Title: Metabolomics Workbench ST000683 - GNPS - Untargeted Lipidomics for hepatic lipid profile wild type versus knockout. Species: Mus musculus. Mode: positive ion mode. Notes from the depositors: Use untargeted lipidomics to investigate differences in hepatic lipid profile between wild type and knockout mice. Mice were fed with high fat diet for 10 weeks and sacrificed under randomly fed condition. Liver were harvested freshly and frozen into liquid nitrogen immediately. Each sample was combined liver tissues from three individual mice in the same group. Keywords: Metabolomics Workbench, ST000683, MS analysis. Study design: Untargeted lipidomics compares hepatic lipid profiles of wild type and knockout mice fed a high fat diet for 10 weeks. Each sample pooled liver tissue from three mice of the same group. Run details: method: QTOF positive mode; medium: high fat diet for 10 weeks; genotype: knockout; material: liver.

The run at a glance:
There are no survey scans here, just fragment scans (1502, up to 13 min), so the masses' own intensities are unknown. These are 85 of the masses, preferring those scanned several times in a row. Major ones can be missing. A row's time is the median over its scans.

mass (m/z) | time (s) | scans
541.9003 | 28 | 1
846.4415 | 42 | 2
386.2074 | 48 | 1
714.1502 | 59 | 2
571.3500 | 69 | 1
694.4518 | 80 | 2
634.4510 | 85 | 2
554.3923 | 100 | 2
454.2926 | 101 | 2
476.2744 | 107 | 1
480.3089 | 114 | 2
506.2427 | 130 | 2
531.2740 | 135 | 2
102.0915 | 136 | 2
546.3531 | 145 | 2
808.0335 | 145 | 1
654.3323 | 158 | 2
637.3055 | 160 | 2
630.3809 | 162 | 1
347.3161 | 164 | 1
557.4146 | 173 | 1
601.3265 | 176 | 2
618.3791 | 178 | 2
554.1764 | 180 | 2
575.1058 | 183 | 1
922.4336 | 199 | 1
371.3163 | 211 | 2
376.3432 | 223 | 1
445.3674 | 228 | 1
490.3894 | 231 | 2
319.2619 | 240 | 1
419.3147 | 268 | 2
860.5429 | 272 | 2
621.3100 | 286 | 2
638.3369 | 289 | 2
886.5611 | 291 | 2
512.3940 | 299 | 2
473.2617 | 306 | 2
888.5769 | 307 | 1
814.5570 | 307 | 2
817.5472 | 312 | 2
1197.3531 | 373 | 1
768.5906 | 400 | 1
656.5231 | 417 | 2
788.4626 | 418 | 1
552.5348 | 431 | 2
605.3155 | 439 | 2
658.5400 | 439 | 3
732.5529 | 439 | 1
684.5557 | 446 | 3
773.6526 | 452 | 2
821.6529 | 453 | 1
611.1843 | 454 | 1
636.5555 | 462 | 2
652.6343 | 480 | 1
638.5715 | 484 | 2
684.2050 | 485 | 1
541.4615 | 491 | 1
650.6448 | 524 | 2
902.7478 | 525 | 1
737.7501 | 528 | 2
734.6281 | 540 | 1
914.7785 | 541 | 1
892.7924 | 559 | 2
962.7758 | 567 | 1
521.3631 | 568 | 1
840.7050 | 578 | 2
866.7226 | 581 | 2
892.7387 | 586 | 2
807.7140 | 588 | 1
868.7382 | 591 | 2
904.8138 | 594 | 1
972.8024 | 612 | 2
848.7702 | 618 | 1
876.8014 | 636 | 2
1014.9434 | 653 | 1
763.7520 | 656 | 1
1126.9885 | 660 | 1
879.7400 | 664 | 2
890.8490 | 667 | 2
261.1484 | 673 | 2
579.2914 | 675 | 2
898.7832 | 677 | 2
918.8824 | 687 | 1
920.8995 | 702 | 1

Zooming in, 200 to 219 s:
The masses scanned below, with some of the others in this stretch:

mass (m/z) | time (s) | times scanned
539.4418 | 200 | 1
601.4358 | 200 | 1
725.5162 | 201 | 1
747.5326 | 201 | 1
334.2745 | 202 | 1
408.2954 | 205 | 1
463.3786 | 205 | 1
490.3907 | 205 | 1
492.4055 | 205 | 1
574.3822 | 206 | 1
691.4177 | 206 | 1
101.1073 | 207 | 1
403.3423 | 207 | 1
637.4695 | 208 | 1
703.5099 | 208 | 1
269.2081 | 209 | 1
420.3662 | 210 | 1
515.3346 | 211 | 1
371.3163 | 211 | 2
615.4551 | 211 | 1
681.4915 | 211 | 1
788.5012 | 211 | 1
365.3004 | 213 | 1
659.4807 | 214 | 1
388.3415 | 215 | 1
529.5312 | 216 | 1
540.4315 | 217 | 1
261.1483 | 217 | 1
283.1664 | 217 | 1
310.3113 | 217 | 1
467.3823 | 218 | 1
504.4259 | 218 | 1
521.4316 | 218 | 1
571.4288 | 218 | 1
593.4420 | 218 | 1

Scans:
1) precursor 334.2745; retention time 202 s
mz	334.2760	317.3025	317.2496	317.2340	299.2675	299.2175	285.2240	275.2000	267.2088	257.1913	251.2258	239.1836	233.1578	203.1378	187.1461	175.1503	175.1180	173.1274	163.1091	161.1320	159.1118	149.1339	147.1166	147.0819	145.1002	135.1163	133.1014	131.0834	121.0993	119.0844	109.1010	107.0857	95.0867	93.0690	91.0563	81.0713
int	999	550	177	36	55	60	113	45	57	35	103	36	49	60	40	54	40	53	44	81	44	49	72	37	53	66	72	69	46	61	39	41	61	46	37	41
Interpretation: The ion is C21H36NO2+.

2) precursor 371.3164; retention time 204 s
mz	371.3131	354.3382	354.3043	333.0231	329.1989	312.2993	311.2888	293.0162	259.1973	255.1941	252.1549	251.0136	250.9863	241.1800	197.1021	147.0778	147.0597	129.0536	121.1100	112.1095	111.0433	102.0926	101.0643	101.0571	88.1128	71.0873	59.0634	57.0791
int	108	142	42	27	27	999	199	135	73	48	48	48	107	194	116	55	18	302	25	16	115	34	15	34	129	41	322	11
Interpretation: The ion is C22H43O4+. This scan alone may not settle the call.

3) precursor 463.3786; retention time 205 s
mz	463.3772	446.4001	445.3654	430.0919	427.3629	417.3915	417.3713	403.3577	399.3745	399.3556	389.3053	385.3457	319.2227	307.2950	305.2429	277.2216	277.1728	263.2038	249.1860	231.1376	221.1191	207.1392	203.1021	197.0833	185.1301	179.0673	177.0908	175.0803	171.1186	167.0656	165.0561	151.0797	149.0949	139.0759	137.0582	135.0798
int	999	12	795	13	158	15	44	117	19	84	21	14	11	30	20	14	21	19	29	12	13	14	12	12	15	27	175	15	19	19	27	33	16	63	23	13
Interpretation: C29H51O4+; most likely C29H50O4 as [M+H]+. No structure assigned.
Candidates for C29H50O4 [M+H]+, with the chance of each:
  CC1=C(C)C(=O)C2(CCC(C)(O)CCCC(C)CCCC(C)CCCC(C)C)OC2(C)C1=O: 0.12
  Alpha-Tocospiro A, CC(=O)C1(O)C(C)=C(C)C(=O)C12CCC(C)(CCCC(C)CCCC(C)CCCC(C)C)O2: 0.11
  CC1=C(CCC(C)(O)CCCC(C)CCCC(C)CCCC(C)C)C(=O)C2(C)OC2(C)C1=O: 0.11
  CC(=O)C12OC(C)(CCCC(C)CCCC(C)CCCC(C)C)CCC1(O)C(=O)C(C)=C2C: 0.05
  CC1=C2CCC(C)(CCCC(C)CCCC(C)CCCC(C)C)OC23OC3(C)C(C)(O)C1=O: 0.03
  something else: 0.58
Peak formulas, by exact mass:
  139.0759 C8H11O2+
  177.0908 C11H13O2+
  403.3577 C27H47O2+ loss of C2H4O2
  417.3713 C28H49O2+ loss of CH2O2
  445.3654 C29H49O3+ loss of H2O
  463.3772 C29H51O4+ precursor

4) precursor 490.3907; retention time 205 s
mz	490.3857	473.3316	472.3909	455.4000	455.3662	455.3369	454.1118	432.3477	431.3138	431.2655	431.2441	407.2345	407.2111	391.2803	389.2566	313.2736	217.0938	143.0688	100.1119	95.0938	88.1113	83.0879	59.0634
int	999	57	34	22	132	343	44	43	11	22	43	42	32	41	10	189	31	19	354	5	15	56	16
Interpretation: Best ion formula, uncertain: C30H52NO4+. This scan alone may not settle the call.

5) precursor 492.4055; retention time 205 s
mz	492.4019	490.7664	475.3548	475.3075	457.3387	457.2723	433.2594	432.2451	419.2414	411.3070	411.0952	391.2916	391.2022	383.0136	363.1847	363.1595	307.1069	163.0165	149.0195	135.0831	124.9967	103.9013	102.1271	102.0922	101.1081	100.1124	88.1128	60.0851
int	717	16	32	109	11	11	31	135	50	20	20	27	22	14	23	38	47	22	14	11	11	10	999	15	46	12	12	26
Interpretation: Best ion formula, uncertain: C30H54NO4+. This scan alone may not settle the call.

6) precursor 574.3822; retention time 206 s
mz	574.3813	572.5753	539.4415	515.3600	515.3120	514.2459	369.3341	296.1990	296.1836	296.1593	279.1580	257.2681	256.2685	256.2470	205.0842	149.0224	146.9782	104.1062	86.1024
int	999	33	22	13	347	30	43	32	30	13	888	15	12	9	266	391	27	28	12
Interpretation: C28H58NNaO7P+; most likely C28H58NO7P as [M+Na]+. No structure assigned. Likely class: Glycerophospholipids.
Peak formulas, by exact mass:
  149.0224 C8H5O3+
  369.3341 C23H45O3+
  515.3120 C25H49NaO7P+ loss of C3H9N
  574.3813 C28H58NNaO7P+ precursor

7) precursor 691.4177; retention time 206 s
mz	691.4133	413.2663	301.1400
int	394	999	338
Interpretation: Best ion formula, uncertain: C40H60NaO8+.
Peak formulas, by exact mass:
  301.1400 C16H22NaO4+
  691.4133 C40H60NaO8+ precursor

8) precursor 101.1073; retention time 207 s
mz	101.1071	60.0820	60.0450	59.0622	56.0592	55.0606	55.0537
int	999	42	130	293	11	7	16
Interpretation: C5H13N2+; most likely C5H12N2 as [M+H]+. No structure assigned.

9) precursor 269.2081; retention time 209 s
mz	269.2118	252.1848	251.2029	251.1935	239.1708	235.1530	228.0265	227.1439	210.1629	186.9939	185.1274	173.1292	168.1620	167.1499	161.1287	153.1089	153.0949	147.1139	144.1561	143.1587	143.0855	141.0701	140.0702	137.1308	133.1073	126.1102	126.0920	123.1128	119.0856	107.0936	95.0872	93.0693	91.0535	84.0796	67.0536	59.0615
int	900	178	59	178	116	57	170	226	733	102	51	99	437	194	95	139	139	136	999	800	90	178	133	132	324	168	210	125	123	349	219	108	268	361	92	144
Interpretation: By mass alone: 67.0536 C5H7+, 59.0615 C2H7N2+. Formula: undetermined. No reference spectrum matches.

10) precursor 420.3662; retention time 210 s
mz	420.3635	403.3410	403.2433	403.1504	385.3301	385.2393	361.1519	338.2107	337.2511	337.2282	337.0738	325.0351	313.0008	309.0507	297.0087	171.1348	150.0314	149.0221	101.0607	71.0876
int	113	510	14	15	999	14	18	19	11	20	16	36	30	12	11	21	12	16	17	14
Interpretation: Losses from the precursor: NH3 to 403.3410, H2O + NH3 to 385.3301. Candidate ion formulas, none certain: C23H50NO5+, score 0.63. Top candidate: [M+NH4]+ of C23H46O5. Under C23H50NO5+: fragment formulas: 403.3410 C23H47O5+, 385.3301 C23H45O4+. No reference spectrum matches.

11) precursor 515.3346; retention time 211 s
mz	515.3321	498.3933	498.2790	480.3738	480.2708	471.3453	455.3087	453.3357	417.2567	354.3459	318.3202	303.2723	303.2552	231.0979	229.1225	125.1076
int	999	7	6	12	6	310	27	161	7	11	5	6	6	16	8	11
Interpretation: Best ion formula, uncertain: C29H48NaO6+.
Candidates for C29H48O6 [M+Na]+, with the chance of each:
  CCC(O)C(C)C1OC1CC(C)C=CC=C(C)C1OC(=O)CC(O)CCC(C)(O)C(C)C=CC1C: 0.10
  something else: 0.90
Peak formulas, by exact mass:
  231.0979 C12H16NaO3+
  453.3357 C28H46NaO3+ loss of CH2O3
  471.3453 C28H48NaO4+ loss of CO2
  515.3321 C29H48NaO6+ precursor

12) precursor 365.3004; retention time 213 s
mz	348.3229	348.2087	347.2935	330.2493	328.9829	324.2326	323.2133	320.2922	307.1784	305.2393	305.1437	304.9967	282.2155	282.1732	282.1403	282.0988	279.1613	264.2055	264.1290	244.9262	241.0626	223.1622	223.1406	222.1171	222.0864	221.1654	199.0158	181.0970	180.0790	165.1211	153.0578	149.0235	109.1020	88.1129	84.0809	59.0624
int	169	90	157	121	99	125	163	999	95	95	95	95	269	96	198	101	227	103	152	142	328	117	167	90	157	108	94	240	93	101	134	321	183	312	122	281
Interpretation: By mass alone: 109.1020 C8H13+, 88.1129 C5H14N+, 84.0809 C5H10N+. Formula: undetermined. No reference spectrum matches.

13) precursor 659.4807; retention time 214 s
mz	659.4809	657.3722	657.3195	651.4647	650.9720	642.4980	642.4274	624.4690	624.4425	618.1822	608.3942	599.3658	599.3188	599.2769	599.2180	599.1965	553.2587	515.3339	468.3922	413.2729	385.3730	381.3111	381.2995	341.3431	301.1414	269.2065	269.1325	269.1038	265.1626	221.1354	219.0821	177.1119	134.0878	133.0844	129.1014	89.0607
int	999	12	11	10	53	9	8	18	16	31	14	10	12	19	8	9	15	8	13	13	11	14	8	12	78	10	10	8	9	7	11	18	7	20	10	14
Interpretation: Losses from the precursor: H2O + NH3 to 624.4425. By mass alone: 89.0607 C4H9O2+. Formula: undetermined. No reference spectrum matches.

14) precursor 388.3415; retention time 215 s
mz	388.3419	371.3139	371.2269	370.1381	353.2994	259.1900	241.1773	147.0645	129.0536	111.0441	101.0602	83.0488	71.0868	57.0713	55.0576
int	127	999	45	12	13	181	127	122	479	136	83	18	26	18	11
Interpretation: The ion is C22H46NO4+. Likely class: Fatty Acyls.
Peak formulas, by exact mass:
  101.0602 C5H9O2+
  111.0441 C6H7O2+
  129.0536 C6H9O3+
  147.0645 C6H11O4+
  259.1900 C14H27O4+ loss of C8H19N
  371.3139 C22H43O4+ loss of NH3
  388.3419 C22H46NO4+ precursor

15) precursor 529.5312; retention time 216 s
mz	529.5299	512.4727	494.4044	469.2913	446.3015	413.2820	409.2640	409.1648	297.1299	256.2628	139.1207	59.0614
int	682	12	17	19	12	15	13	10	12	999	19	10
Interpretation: Candidate ion formulas, none certain: C32H69N2O3+, score 0.44. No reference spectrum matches.

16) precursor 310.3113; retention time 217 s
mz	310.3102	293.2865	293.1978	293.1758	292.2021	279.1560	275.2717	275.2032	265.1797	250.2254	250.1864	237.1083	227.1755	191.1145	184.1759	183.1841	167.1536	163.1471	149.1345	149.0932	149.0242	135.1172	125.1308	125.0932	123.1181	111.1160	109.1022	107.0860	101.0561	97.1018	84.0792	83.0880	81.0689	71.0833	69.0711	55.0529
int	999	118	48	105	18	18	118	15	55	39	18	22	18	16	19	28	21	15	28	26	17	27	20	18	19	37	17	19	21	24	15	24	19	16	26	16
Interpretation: Best ion formula, uncertain: C20H40NO+.

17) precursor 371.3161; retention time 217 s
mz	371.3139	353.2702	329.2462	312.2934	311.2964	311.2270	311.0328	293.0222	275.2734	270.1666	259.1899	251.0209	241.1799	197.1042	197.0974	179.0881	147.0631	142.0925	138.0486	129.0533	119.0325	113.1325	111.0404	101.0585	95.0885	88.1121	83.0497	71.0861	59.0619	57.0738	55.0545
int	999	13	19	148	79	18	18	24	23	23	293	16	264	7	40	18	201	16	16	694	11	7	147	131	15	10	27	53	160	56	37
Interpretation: Best ion formula, uncertain: C22H43O4+. This ion alone may not settle the call.

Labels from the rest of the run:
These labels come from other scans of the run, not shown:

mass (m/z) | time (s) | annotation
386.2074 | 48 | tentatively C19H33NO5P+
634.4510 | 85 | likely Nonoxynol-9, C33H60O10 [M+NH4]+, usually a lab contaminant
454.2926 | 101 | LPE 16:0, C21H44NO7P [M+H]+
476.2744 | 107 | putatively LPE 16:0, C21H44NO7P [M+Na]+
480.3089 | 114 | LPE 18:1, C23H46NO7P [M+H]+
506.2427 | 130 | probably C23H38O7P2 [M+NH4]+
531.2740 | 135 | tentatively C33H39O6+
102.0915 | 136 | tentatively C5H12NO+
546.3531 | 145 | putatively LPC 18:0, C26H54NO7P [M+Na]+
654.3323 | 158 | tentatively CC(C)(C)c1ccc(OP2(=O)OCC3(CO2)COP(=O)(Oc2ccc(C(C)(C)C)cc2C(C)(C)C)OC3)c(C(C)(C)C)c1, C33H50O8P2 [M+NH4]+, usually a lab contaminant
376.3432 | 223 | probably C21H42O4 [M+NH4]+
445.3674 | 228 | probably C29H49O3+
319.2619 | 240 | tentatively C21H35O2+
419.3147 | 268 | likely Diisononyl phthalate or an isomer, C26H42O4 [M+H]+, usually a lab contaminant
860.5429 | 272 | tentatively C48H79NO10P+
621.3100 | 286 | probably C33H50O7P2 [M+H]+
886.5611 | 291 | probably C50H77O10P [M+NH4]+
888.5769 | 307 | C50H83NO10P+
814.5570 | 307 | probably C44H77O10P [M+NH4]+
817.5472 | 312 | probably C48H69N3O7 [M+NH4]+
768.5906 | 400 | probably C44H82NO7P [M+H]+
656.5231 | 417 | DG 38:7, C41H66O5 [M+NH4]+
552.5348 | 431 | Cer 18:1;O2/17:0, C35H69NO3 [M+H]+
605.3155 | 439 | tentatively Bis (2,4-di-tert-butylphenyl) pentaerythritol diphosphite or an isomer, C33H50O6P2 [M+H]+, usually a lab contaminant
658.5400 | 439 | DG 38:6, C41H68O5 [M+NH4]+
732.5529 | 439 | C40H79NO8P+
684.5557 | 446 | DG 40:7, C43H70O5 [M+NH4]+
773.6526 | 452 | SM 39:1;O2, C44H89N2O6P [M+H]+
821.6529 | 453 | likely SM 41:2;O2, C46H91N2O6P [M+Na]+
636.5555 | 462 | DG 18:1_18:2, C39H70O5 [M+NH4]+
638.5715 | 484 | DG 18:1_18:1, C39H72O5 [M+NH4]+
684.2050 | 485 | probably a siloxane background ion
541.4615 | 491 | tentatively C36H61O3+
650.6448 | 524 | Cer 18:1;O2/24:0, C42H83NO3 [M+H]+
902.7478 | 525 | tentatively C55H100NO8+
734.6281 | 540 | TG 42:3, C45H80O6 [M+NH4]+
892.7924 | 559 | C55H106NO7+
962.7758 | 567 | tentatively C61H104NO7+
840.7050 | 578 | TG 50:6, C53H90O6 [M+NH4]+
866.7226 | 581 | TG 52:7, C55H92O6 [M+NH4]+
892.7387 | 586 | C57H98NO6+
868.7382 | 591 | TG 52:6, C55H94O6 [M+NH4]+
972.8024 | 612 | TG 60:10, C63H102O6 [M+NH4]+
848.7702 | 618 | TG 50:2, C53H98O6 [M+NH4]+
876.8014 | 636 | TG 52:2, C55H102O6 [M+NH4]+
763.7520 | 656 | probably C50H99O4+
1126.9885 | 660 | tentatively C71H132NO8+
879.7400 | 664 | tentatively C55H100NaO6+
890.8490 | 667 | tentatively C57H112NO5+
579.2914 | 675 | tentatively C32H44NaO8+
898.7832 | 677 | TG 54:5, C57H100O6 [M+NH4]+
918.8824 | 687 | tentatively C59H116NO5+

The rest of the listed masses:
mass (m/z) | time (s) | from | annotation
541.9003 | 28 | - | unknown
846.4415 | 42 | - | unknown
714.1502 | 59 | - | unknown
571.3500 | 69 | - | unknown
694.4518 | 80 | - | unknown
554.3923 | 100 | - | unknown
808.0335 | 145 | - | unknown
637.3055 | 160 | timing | probably [M+H]+ of the molecule that gives 654.3323 (C33H50O8P2), usually a lab contaminant
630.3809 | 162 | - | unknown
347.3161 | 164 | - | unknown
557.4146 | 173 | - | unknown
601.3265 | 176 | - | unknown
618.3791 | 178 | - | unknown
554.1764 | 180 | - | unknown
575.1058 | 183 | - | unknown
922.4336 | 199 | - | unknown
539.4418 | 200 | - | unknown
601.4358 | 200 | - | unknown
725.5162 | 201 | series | likely a PEG-type polymer or detergent, in a series with steps of C2H4O
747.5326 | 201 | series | likely a PEG-type polymer or detergent, in a series with steps of C2H4O
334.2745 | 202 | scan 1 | probably C21H36NO2+
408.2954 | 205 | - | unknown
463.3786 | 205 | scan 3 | probably C29H50O4 [M+H]+
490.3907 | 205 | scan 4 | tentatively C30H52NO4+
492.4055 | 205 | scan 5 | tentatively C30H54NO4+
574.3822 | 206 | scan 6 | probably C28H58NO7P [M+Na]+
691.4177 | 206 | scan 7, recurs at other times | tentatively C40H60NaO8+ (perhaps background, or a peak's tail)
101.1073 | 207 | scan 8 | probably C5H12N2 [M+H]+
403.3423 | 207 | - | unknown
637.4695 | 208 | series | likely a PEG-type polymer or detergent, in a series with steps of C2H4O
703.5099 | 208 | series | likely a PEG-type polymer or detergent, in a series with steps of C2H4O
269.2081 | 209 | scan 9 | unknown
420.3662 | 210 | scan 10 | unknown
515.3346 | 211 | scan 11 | tentatively C29H48NaO6+
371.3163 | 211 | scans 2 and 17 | probably C22H43O4+
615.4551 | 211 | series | likely a PEG-type polymer or detergent, in a series with steps of C2H4O
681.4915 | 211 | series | likely a PEG-type polymer or detergent, in a series with steps of C2H4O
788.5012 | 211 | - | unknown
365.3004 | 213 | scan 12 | unknown
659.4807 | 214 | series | likely a PEG-type polymer or detergent, in a series with steps of C2H4O
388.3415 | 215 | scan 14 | C22H46NO4+
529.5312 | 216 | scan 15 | unknown
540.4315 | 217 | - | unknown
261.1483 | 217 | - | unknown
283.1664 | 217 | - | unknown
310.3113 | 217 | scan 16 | tentatively C20H40NO+
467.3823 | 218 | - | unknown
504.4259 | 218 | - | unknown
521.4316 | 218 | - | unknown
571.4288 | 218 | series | likely a PEG-type polymer or detergent, in a series with steps of C2H4O
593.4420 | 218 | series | likely a PEG-type polymer or detergent, in a series with steps of C2H4O
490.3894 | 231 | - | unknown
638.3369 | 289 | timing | probably [M+NH4]+ of the molecule that gives 621.3100 (C33H50O7P2)
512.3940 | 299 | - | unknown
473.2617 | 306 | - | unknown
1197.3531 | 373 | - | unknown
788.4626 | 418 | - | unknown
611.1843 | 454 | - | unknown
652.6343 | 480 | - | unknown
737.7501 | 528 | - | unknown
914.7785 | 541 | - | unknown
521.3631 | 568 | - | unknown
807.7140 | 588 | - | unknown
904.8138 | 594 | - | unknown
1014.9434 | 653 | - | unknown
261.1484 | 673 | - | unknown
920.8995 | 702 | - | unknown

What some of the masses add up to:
- At 158 s, 2 masses probably come from one molecule, tentatively CC(C)(C)c1ccc(OP2(=O)OCC3(CO2)COP(=O)(Oc2ccc(C(C)(C)C)cc2C(C)(C)C)OC3)c(C(C)(C)C)c1 (C33H50O8P2), usually a lab contaminant: 654.3323 [M+NH4]+ and 637.3055 [M+H]+.
- At 286 s, 2 masses probably come from one molecule, C33H50O7P2: 621.3100 [M+H]+ and 638.3369 [M+NH4]+.